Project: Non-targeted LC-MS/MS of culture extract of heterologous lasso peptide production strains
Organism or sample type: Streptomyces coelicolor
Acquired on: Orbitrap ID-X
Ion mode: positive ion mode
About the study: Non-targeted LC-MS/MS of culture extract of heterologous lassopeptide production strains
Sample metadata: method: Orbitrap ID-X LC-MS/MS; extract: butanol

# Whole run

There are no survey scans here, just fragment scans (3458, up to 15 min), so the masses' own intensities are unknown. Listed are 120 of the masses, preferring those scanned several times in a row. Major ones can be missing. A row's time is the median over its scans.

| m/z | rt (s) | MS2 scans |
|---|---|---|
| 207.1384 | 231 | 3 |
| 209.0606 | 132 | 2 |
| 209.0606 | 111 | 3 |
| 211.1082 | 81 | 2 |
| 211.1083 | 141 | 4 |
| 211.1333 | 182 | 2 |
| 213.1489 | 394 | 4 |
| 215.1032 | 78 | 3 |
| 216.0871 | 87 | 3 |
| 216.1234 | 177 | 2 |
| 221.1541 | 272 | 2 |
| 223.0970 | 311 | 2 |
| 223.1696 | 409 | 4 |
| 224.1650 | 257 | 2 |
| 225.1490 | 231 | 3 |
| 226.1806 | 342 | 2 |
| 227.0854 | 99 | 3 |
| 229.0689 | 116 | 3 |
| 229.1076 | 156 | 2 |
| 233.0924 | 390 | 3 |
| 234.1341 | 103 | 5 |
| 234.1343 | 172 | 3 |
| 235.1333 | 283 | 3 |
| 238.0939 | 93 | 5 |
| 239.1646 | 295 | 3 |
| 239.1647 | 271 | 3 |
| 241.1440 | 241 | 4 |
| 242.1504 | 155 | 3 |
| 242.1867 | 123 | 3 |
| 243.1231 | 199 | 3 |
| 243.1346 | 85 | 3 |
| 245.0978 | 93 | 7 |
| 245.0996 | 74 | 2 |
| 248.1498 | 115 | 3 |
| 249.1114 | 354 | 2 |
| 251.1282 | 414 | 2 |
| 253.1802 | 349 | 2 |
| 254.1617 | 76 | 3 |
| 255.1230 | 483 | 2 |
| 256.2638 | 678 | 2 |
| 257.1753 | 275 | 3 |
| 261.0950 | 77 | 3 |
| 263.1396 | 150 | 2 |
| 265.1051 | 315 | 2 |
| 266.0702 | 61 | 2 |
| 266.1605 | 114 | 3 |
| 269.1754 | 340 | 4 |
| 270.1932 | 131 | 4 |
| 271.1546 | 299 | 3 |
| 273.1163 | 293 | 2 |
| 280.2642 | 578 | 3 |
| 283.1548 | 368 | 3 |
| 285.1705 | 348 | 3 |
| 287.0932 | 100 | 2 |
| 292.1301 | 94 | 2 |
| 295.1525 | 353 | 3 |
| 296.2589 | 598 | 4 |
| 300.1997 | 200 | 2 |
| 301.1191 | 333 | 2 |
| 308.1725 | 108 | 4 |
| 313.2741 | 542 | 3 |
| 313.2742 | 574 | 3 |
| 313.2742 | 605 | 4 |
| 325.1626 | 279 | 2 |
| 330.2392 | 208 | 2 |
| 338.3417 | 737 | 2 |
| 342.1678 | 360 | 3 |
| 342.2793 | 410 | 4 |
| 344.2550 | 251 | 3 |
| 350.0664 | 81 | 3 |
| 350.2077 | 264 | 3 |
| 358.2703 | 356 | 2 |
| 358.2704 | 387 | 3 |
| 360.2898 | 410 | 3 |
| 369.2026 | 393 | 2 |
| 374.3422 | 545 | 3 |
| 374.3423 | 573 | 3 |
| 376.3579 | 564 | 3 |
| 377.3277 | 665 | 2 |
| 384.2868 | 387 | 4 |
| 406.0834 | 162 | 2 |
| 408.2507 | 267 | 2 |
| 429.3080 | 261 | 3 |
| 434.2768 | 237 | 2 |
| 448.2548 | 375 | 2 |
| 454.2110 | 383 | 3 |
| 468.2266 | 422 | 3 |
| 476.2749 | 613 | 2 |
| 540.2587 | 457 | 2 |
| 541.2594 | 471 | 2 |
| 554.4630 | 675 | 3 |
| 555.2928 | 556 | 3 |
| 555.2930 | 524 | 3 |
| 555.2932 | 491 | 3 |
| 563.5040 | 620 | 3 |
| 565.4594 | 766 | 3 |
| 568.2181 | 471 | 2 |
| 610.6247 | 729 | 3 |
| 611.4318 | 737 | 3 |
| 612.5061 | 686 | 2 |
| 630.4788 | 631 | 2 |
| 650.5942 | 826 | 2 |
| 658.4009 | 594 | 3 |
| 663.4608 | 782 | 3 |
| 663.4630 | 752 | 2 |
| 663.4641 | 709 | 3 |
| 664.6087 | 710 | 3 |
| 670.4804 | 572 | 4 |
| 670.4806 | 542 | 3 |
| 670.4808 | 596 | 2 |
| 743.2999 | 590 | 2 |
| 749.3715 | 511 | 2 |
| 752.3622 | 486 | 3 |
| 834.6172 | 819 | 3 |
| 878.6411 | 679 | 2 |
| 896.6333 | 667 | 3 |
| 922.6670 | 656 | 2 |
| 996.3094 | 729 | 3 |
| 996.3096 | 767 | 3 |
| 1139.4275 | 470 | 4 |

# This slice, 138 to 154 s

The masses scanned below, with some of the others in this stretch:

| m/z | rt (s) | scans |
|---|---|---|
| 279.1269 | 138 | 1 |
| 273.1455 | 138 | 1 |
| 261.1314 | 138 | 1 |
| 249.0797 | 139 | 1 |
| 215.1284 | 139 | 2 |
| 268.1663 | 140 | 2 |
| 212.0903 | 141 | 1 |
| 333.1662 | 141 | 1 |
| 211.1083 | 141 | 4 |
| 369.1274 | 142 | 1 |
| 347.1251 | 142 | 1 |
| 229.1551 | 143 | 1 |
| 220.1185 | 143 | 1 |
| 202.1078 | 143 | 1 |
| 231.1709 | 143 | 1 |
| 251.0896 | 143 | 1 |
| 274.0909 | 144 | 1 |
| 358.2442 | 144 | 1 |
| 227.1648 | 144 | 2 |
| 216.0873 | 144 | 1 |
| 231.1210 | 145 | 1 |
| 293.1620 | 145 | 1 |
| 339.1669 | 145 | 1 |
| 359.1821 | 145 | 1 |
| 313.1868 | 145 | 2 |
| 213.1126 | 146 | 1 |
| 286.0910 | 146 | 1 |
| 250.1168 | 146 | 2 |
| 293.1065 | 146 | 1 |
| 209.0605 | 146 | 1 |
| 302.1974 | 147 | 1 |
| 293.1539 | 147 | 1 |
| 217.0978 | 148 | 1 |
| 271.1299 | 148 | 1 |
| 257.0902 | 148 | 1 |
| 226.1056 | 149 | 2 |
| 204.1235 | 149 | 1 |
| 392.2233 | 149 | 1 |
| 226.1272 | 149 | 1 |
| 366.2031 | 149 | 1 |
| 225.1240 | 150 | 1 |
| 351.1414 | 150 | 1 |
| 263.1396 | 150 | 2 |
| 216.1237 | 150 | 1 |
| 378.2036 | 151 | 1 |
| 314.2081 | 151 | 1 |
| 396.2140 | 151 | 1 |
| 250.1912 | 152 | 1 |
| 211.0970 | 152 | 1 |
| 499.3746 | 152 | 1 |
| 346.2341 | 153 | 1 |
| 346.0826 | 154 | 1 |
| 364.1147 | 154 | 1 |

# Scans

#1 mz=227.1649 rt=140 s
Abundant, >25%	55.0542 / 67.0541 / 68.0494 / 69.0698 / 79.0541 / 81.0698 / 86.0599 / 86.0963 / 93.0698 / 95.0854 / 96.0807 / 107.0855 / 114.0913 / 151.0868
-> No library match. No confident formula. Fragments with one fitting formula: 107.0855 C8H11+, 95.0854 C7H11+, 93.0698 C7H9+, 81.0698 C6H9+, 79.0541 C6H7+, 69.0698 C5H9+, 67.0541 C5H7+, 55.0542 C4H7+.

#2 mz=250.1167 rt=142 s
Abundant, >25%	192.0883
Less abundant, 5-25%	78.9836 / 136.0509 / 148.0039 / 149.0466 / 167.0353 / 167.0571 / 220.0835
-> Ion C10H17N3NaO3+, likely [M+Na]+ of C10H17N3O3; structure open. Confidence 0.90. Likely class: Carboxylic acids and derivatives. Another ion of the same compound would help confirm this.
Peak assignments: 136.0509: C6H6N3O+; 149.0466: C8H7NO2+•; 192.0883: C10H12N2O2+•

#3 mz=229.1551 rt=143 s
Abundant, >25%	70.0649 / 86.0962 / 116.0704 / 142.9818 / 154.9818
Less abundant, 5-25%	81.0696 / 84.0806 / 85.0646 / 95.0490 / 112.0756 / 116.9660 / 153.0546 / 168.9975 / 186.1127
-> Ion C11H21N2O3+, likely [M+H]+ of C11H20N2O3; structure open. Confidence 0.82. Likely class: Carboxylic acids and derivatives.
Peak assignments: 70.0649: C4H8N+; 81.0696: C6H9+; 84.0806: C5H10N+; 85.0646: C5H9O+; 86.0962: C5H12N+; 95.0490: C6H7O+; 112.0756: C6H10NO+; 116.0704: C5H10NO2+; 186.1127: C9H16NO3+

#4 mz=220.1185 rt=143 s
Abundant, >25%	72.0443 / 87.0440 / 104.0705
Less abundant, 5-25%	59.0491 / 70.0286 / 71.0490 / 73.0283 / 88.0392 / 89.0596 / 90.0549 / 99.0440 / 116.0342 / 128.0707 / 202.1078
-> Ion C9H18NO5+, likely [M+H]+ of C9H17NO5; structure open. Confidence 1.00. Likely class: Carboxylic acids and derivatives.
Peak assignments: 59.0491: C3H7O+; 70.0286: C3H4NO+; 71.0490: C4H7O+; 72.0443: C3H6NO+; 73.0283: C3H5O2+; 87.0440: C4H7O2+; 88.0392: C3H6NO2+; 89.0596: C4H9O2+; 90.0549: C3H8NO2+; 99.0440: C5H7O2+; 104.0705: C4H10NO2+; 116.0342: C4H6NO3+; 128.0707: C6H10NO2+; 202.1078: C9H16NO4+

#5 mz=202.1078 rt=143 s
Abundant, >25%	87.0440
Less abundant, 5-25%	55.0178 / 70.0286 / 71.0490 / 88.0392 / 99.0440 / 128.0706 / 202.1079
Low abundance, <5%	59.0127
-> Appears at about the same time as scan 4, and together they fit one molecule, C9H17NO5, as [M+H]+ there and [M+H-H2O]+ here. The ion is then C9H16NO4+.
Peak assignments: 55.0178: C3H3O+; 59.0127: C2H3O2+; 70.0286: C3H4NO+; 71.0490: C4H7O+; 87.0440: C4H7O2+; 88.0392: C3H6NO2+; 99.0440: C5H7O2+; 128.0706: C6H10NO2+; 202.1079: C9H16NO4+ precursor

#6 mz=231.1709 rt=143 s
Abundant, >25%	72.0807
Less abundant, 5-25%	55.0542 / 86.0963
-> Ion C11H23N2O3+, likely [M+H]+ of C11H22N2O3; structure open. Confidence 1.00. Likely class: Carboxylic acids and derivatives.
Peak assignments: 55.0542: C4H7+; 72.0807: C4H10N+; 86.0963: C5H12N+
Chance of each structure for C11H22N2O3 [M+H]+: Valylleucine, CC(C)CC(NC(=O)C(N)C(C)C)C(=O)O: 0.08; ValylIsoleucine, CCC(C)C(NC(=O)C(N)C(C)C)C(=O)O: 0.05; something else: 0.87

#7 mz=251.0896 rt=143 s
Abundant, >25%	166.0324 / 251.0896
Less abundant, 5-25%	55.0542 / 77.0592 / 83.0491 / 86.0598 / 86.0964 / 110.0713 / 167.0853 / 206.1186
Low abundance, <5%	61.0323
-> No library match. No confident formula. Fragments with one fitting formula: 110.0713 C5H8N3+, 86.0964 C5H12N+, 86.0598 C4H8NO+, 83.0491 C5H7O+, 77.0592 C3H9O2+, 55.0542 C4H7+.

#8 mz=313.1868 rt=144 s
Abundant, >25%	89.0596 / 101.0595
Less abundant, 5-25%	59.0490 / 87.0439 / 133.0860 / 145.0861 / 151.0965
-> Ion C13H29O8+, likely [M+H]+ of C13H28O8; structure open. Confidence 0.97. Likely class: Glycerolipids.
Peak assignments: 59.0490: C3H7O+; 87.0439: C4H7O2+; 89.0596: C4H9O2+; 101.0595: C5H9O2+; 133.0860: C6H13O3+; 145.0861: C7H13O3+; 151.0965: C6H15O4+
Chance of each structure for C13H28O8 [M+H]+: OCCOCCOCCOCC(O)COCCOCCO (in silico): 0.13; OCCOCCOCCOCC(CO)OCCOCCO: 0.08; OCCOCCOCC(COCCO)OCCOCCO: 0.04; pentaerythritol ethoxylate (3/4 EO/OH), OCCOCC(COCCO)(COCCO)COCCO: 0.03; something else: 0.72

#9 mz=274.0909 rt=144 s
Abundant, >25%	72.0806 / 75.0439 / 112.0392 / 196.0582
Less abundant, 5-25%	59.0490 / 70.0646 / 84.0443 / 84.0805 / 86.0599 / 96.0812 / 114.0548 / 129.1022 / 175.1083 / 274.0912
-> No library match. Ranked ion formulas (unconfirmed): C9H17NNaO7+ 0.11. Fragments with one fitting formula: 114.0548 C5H8NO2+, 112.0392 C5H6NO2+, 96.0812 C6H10N+, 86.0599 C4H8NO+, 84.0805 C5H10N+, 84.0443 C4H6NO+, 75.0439 C3H7O2+, 72.0806 C4H10N+, 70.0646 C4H8N+, 59.0490 C3H7O+.

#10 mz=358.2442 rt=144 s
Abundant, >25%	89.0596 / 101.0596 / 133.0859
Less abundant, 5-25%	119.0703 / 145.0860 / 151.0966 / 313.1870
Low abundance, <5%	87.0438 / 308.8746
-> Ion C15H36NO8+, likely [M+NH4]+ of C15H32O8; structure open. Confidence 0.81.
Peak assignments: 87.0438: C4H7O2+; 89.0596: C4H9O2+; 101.0596: C5H9O2+; 119.0703: C5H11O3+; 133.0859: C6H13O3+; 145.0860: C7H13O3+; 151.0966: C6H15O4+

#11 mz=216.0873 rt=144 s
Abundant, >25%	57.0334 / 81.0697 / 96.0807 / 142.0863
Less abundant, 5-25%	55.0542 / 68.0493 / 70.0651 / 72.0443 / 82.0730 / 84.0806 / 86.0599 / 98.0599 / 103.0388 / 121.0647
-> Ion formula probably C9H14NO5+. Confidence 0.84.
Peak assignments: 55.0542: C4H7+; 57.0334: C3H5O+; 68.0493: C4H6N+; 70.0651: C4H8N+; 72.0443: C3H6NO+; 81.0697: C6H9+; 84.0806: C5H10N+; 86.0599: C4H8NO+; 96.0807: C6H10N+; 98.0599: C5H8NO+; 103.0388: C4H7O3+; 121.0647: C8H9O+; 142.0863: C7H12NO2+

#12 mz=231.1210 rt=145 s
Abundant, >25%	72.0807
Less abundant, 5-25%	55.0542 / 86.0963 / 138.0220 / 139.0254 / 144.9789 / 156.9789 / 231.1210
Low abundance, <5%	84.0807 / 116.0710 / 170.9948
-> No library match. No confident formula. Fragments with one fitting formula: 86.0963 C5H12N+, 72.0807 C4H10N+, 55.0542 C4H7+.

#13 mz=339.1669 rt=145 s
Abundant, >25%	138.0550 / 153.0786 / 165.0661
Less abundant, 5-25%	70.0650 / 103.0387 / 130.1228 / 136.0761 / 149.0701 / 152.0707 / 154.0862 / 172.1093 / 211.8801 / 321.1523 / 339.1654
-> Ion formula probably C15H23N4O5+. Another ion of the same compound would help confirm this. Confidence 0.74.
Peak assignments: 70.0650: C4H8N+; 103.0387: C4H7O3+; 130.1228: C7H16NO+; 136.0761: C8H10NO+; 138.0550: C7H8NO2+; 149.0701: C8H9N2O+; 152.0707: C8H10NO2+; 153.0786: C8H11NO2+•; 154.0862: C8H12NO2+; 165.0661: C8H9N2O2+; 339.1654: C15H23N4O5+ precursor

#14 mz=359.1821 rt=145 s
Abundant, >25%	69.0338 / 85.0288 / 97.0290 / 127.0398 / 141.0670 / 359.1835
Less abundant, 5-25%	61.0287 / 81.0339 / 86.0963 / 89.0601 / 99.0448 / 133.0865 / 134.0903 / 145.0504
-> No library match. No confident formula. Fragments with one fitting formula: 133.0865 C6H13O3+, 97.0290 C5H5O2+, 89.0601 C4H9O2+, 86.0963 C5H12N+, 85.0288 C4H5O2+, 81.0339 C5H5O+, 69.0338 C4H5O+, 61.0287 C2H5O2+.

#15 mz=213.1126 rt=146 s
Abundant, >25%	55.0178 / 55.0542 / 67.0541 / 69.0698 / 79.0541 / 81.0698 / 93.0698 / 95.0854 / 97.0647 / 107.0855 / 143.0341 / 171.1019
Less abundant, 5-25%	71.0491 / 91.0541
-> The ion is C11H17O4+. Confidence 1.00.
Peak assignments: 55.0178: C3H3O+; 55.0542: C4H7+; 67.0541: C5H7+; 69.0698: C5H9+; 71.0491: C4H7O+; 79.0541: C6H7+; 81.0698: C6H9+; 91.0541: C7H7+; 93.0698: C7H9+; 95.0854: C7H11+; 97.0647: C6H9O+; 107.0855: C8H11+; 143.0341: C6H7O4+; 171.1019: C9H15O3+

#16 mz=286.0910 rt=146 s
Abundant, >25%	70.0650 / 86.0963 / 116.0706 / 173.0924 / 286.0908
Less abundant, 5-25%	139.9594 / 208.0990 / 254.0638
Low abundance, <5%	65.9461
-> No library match. No confident formula. Fragments with one fitting formula: 116.0706 C5H10NO2+, 86.0963 C5H12N+, 70.0650 C4H8N+.

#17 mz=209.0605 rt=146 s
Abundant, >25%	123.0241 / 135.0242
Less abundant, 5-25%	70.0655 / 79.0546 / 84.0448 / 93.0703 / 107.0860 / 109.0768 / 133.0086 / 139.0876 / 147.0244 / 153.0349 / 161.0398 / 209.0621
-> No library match. No confident formula. Fragments with one fitting formula: 84.0448 C4H6NO+, 70.0655 C4H8N+.

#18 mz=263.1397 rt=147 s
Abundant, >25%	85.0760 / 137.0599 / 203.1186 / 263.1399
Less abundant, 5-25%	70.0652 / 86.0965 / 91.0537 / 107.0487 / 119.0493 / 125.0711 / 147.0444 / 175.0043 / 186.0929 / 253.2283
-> Ion formula probably C14H19N2O3+. Confidence 0.80.
Peak assignments: 70.0652: C4H8N+; 85.0760: C4H9N2+; 86.0965: C5H12N+; 91.0537: C7H7+; 107.0487: C7H7O+; 119.0493: C8H7O+; 125.0711: C6H9N2O+; 137.0599: C8H9O2+; 147.0444: C9H7O2+; 203.1186: C12H15N2O+; 263.1399: C14H19N2O3+ precursor

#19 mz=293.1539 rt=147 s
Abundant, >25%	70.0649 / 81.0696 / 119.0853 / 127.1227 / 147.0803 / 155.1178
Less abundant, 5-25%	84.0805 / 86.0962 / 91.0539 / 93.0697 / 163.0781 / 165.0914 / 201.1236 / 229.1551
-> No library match. Ranked ion formulas (unconfirmed): C12H25N2O4S+ 0.20. Fragments with one fitting formula: 155.1178 C8H15N2O+, 127.1227 C7H15N2+, 119.0853 C9H11+, 93.0697 C7H9+, 91.0539 C7H7+, 86.0962 C5H12N+, 84.0805 C5H10N+, 81.0696 C6H9+, 70.0649 C4H8N+.

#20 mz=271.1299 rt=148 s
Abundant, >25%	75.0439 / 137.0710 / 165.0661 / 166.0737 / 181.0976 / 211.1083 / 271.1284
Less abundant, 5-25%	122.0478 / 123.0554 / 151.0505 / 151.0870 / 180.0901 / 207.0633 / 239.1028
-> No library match. Ranked ion formulas (unconfirmed): C12H19N2O5+ 0.20. Neutral losses: C2H4O2 to 211.1083. Fragments with one fitting formula: 151.0870 C8H11N2O+, 137.0710 C7H9N2O+, 123.0554 C6H7N2O+, 75.0439 C3H7O2+.

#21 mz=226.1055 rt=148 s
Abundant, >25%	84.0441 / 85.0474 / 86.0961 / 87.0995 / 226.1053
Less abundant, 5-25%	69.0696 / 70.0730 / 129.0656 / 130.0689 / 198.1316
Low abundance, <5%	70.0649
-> Ion C9H17NNaO4+, likely [M+Na]+ of C9H17NO4; structure open. Confidence 0.93. Likely class: Carboxylic acids and derivatives. Another ion of the same compound would help confirm this.
Peak assignments: 69.0696: C5H9+; 70.0649: C4H8N+; 84.0441: C4H6NO+; 86.0961: C5H12N+; 226.1053: C9H17NNaO4+ precursor

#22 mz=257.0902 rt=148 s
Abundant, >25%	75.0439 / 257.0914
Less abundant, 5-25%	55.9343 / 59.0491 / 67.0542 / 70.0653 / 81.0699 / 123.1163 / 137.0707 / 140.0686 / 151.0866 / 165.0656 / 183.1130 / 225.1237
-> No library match. No confident formula. Fragments with one fitting formula: 151.0866 C8H11N2O+, 137.0707 C7H9N2O+, 81.0699 C6H9+, 75.0439 C3H7O2+, 70.0653 C4H8N+, 67.0542 C5H7+, 59.0491 C3H7O+.

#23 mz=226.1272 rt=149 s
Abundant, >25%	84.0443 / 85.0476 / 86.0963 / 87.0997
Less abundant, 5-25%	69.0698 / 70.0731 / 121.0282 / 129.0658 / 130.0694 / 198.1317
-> The ion is C11H17N2O3+. The selected precursor is its M+1 isotope peak. Confidence 0.98.

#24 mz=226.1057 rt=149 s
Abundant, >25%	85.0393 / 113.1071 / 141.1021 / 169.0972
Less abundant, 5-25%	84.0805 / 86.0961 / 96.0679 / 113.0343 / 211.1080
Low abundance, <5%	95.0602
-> The ion is C9H17NNaO4+. Another ion of the same compound would help confirm this. Some main peaks are unassigned, so the spectrum may be mixed.

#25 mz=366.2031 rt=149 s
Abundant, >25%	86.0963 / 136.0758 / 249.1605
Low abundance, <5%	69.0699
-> Tentatively Tyr-Leu-Ala, CC(C)CC(NC(=O)C(N)Cc1ccc(O)cc1)C(=O)NC(C)C(=O)O or a related isomer (C18H27N3O5, [M+H]+). Confidence 0.52.
Peak assignments: 69.0699: C5H9+; 86.0963: C5H12N+; 136.0758: C8H10NO+; 249.1605: C14H21N2O2+
Chance of each structure for C18H27N3O5 [M+H]+: Tyr-Leu-Ala, CC(C)CC(NC(=O)C(N)Cc1ccc(O)cc1)C(=O)NC(C)C(=O)O: 0.08; Tyr-Ile-Ala, CCC(C)C(NC(=O)C(N)Cc1ccc(O)cc1)C(=O)NC(C)C(=O)O: 0.03; something else: 0.89

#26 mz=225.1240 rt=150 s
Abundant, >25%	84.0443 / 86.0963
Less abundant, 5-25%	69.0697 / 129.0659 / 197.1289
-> The ion is C11H17N2O3+. Confidence 1.00.
Peak assignments: 69.0697: C5H9+; 84.0443: C4H6NO+; 86.0963: C5H12N+; 129.0659: C5H9N2O2+; 197.1289: C10H17N2O2+

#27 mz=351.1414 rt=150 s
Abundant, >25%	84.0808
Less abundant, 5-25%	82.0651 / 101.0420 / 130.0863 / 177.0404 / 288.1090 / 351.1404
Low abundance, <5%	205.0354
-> Appears at about the same time as scan 8, and together they fit one molecule, C13H28O8, as [M+H]+ there and [M+K]+ here. Without that clue: Ion C14H27N2O4S2+, likely [M+H]+ of C14H26N2O4S2; structure open. Confidence 0.93.
Peak assignments: 82.0651: C5H8N+; 84.0808: C5H10N+; 101.0420: C5H9S+; 130.0863: C6H12NO2+; 177.0404: C7H13OS2+; 205.0354: C8H13O2S2+; 288.1090: C13H22NO2S2+; 351.1404: C14H27N2O4S2+ precursor

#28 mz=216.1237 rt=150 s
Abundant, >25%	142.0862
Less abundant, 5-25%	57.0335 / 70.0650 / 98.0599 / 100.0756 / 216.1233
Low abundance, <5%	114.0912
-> The ion is C10H18NO4+. Confidence 0.99.
Peak assignments: 57.0335: C3H5O+; 70.0650: C4H8N+; 98.0599: C5H8NO+; 100.0756: C5H10NO+; 114.0912: C6H12NO+; 142.0862: C7H12NO2+; 216.1233: C10H18NO4+ precursor

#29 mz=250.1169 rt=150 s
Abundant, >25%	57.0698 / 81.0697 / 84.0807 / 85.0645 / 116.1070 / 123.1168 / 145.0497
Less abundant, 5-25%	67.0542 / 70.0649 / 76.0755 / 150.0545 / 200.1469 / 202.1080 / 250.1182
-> Ion C10H17N3NaO3+, likely [M+Na]+ of C10H17N3O3; structure open. Confidence 0.84. Likely class: Carboxylic acids and derivatives. Another ion of the same compound would help confirm this.
Peak assignments: 57.0698: C4H9+; 67.0542: C5H7+; 70.0649: C4H8N+; 76.0755: C3H10NO+; 81.0697: C6H9+; 84.0807: C5H10N+; 85.0645: C5H9O+; 116.1070: C6H14NO+; 123.1168: C9H15+; 145.0497: C7H8NNaO+•; 150.0545: C8H8NO2+; 250.1182: C10H17N3NaO3+ precursor

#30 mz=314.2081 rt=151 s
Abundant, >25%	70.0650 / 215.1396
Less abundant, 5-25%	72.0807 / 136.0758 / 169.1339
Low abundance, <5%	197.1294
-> Ion C15H28N3O4+, likely [M+H]+ of C15H27N3O4; structure open. Confidence 0.98. Likely class: Carboxylic acids and derivatives.
Peak assignments: 70.0650: C4H8N+; 72.0807: C4H10N+; 136.0758: C8H10NO+; 169.1339: C9H17N2O+; 215.1396: C10H19N2O3+
Chance of each structure for C15H27N3O4 [M+H]+: Val-Pro-Val, CC(C)C(N)C(=O)N1CCCC1C(=O)NC(C(=O)O)C(C)C: 0.22; Pro-Val-Val, CC(C)C(NC(=O)C(NC(=O)C1CCCN1)C(C)C)C(=O)O: 0.08; Val-Val-Pro, CC(C)C(N)C(=O)NC(C(=O)N1CCCC1C(=O)O)C(C)C: 0.06; something else: 0.64

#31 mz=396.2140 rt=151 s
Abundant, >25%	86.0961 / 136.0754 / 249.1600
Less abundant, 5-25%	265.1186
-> Tentatively Tyr-Leu-Thr, CC(C)CC(NC(=O)C(N)Cc1ccc(O)cc1)C(=O)NC(C(=O)O)C(C)O or a related isomer (C19H29N3O6, [M+H]+). Confidence 0.52.
Peak assignments: 86.0961: C5H12N+; 136.0754: C8H10NO+; 249.1600: C14H21N2O2+; 265.1186: C13H17N2O4+

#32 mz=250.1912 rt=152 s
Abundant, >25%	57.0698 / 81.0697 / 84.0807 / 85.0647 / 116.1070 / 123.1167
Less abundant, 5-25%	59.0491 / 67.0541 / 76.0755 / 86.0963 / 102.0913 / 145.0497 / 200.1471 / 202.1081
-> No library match. Ranked ion formulas (unconfirmed): C14H24N3O+ 0.15. Fragments with one fitting formula: 123.1167 C9H15+, 116.1070 C6H14NO+, 102.0913 C5H12NO+, 86.0963 C5H12N+, 85.0647 C5H9O+, 84.0807 C5H10N+, 81.0697 C6H9+, 76.0755 C3H10NO+, 67.0541 C5H7+, 59.0491 C3H7O+, 57.0698 C4H9+.

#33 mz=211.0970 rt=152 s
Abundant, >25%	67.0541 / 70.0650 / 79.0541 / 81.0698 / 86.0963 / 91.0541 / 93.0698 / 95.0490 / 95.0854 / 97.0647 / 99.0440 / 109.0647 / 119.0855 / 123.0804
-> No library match. No confident formula. Neutral losses: C5H8O4 to 79.0541. Fragments with one fitting formula: 123.0804 C8H11O+, 119.0855 C9H11+, 109.0647 C7H9O+, 99.0440 C5H7O2+, 97.0647 C6H9O+, 95.0854 C7H11+, 95.0490 C6H7O+, 93.0698 C7H9+, 91.0541 C7H7+, 81.0698 C6H9+, 79.0541 C6H7+, 70.0650 C4H8N+, 67.0541 C5H7+.

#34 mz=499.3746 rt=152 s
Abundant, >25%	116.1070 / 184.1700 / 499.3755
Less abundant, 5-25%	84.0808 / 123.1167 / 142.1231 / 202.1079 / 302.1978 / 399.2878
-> Ion C27H51N2O6+, likely [M+H]+ of C27H50N2O6; structure open. Confidence 0.94.
Peak assignments: 84.0808: C5H10N+; 116.1070: C6H14NO+; 123.1167: C9H15+; 142.1231: C8H16NO+; 184.1700: C11H22NO+; 202.1079: C9H16NO4+; 399.2878: C26H39O3+; 499.3755: C27H51N2O6+ precursor

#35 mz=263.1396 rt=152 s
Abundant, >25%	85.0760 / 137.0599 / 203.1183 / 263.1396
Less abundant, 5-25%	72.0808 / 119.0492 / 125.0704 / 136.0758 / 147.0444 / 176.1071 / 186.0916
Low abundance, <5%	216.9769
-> Ion formula probably C14H19N2O3+. Confidence 0.80.
Peak assignments: 72.0808: C4H10N+; 85.0760: C4H9N2+; 119.0492: C8H7O+; 125.0704: C6H9N2O+; 136.0758: C8H10NO+; 137.0599: C8H9O2+; 147.0444: C9H7O2+; 176.1071: C11H14NO+; 186.0916: C12H12NO+; 203.1183: C12H15N2O+; 263.1396: C14H19N2O3+ precursor

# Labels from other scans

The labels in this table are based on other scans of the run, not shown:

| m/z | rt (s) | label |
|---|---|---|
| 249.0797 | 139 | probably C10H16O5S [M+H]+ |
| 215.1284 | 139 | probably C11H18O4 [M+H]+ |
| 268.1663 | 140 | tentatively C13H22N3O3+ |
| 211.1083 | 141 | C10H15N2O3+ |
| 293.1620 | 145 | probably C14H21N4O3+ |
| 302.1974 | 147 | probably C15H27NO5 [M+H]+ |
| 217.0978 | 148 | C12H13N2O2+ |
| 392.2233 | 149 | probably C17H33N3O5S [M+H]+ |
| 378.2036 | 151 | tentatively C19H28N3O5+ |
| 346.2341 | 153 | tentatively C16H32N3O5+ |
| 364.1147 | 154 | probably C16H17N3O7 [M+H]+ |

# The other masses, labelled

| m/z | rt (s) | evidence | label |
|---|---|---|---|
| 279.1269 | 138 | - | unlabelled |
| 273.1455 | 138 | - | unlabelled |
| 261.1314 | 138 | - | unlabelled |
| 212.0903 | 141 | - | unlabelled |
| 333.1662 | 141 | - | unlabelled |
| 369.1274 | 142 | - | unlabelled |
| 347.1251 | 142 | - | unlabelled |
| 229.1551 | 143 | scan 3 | probably C11H20N2O3 [M+H]+ |
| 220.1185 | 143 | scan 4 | probably C9H17NO5 [M+H]+ |
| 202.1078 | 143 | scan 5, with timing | probably [M+H-H2O]+ of the molecule that gives 220.1185 (C9H17NO5) |
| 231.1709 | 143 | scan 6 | probably C11H22N2O3 [M+H]+ |
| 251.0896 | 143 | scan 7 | unlabelled |
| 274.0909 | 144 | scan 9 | unlabelled |
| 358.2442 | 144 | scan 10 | probably C15H32O8 [M+NH4]+ |
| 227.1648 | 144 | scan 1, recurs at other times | unlabelled (perhaps background, or a peak's tail) |
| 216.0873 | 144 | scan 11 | tentatively C9H14NO5+ |
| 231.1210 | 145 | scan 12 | unlabelled |
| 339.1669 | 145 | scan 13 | tentatively C15H23N4O5+ |
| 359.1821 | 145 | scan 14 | unlabelled |
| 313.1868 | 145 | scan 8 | probably C13H28O8 [M+H]+ |
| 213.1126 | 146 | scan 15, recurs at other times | C11H17O4+ (perhaps background, or a peak's tail) |
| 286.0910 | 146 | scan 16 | unlabelled |
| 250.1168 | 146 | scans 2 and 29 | probably C10H17N3O3 [M+Na]+ |
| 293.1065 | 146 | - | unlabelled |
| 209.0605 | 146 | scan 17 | unlabelled |
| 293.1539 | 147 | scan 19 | unlabelled |
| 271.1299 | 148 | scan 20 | unlabelled |
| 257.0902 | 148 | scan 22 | unlabelled |
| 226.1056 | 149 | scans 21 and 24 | probably C9H17NO4 [M+Na]+ |
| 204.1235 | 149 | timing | probably [M+H]+ of the molecule that gives 226.1056 (C9H17NO4) |
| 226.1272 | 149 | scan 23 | perhaps an isotope peak of C11H17N2O3+ |
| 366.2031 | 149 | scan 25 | tentatively Tyr-Leu-Ala or an isomer, C18H27N3O5 [M+H]+ |
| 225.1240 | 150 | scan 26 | C11H17N2O3+ |
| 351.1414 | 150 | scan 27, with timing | probably C14H26N2O4S2 [M+H]+, though it may just be [M+K]+ of the molecule that gives 313.1868 (C13H28O8) |
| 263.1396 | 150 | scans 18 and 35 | tentatively C14H19N2O3+ |
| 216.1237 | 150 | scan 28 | C10H18NO4+ |
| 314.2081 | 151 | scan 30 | probably C15H27N3O4 [M+H]+ |
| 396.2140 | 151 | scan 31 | tentatively Tyr-Leu-Thr or an isomer, C19H29N3O6 [M+H]+ |
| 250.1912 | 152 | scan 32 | unlabelled |
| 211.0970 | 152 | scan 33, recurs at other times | unlabelled (perhaps background, or a peak's tail) |
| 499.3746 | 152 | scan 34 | probably C27H50N2O6 [M+H]+ |
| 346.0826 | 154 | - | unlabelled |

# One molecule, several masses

- At 143 s, 2 masses probably come from one molecule, C9H17NO5: 220.1185 [M+H]+ and 202.1078 [M+H-H2O]+.
- At 149 s, 2 masses probably come from one molecule, C9H17NO4: 226.1056 [M+Na]+ and 204.1235 [M+H]+.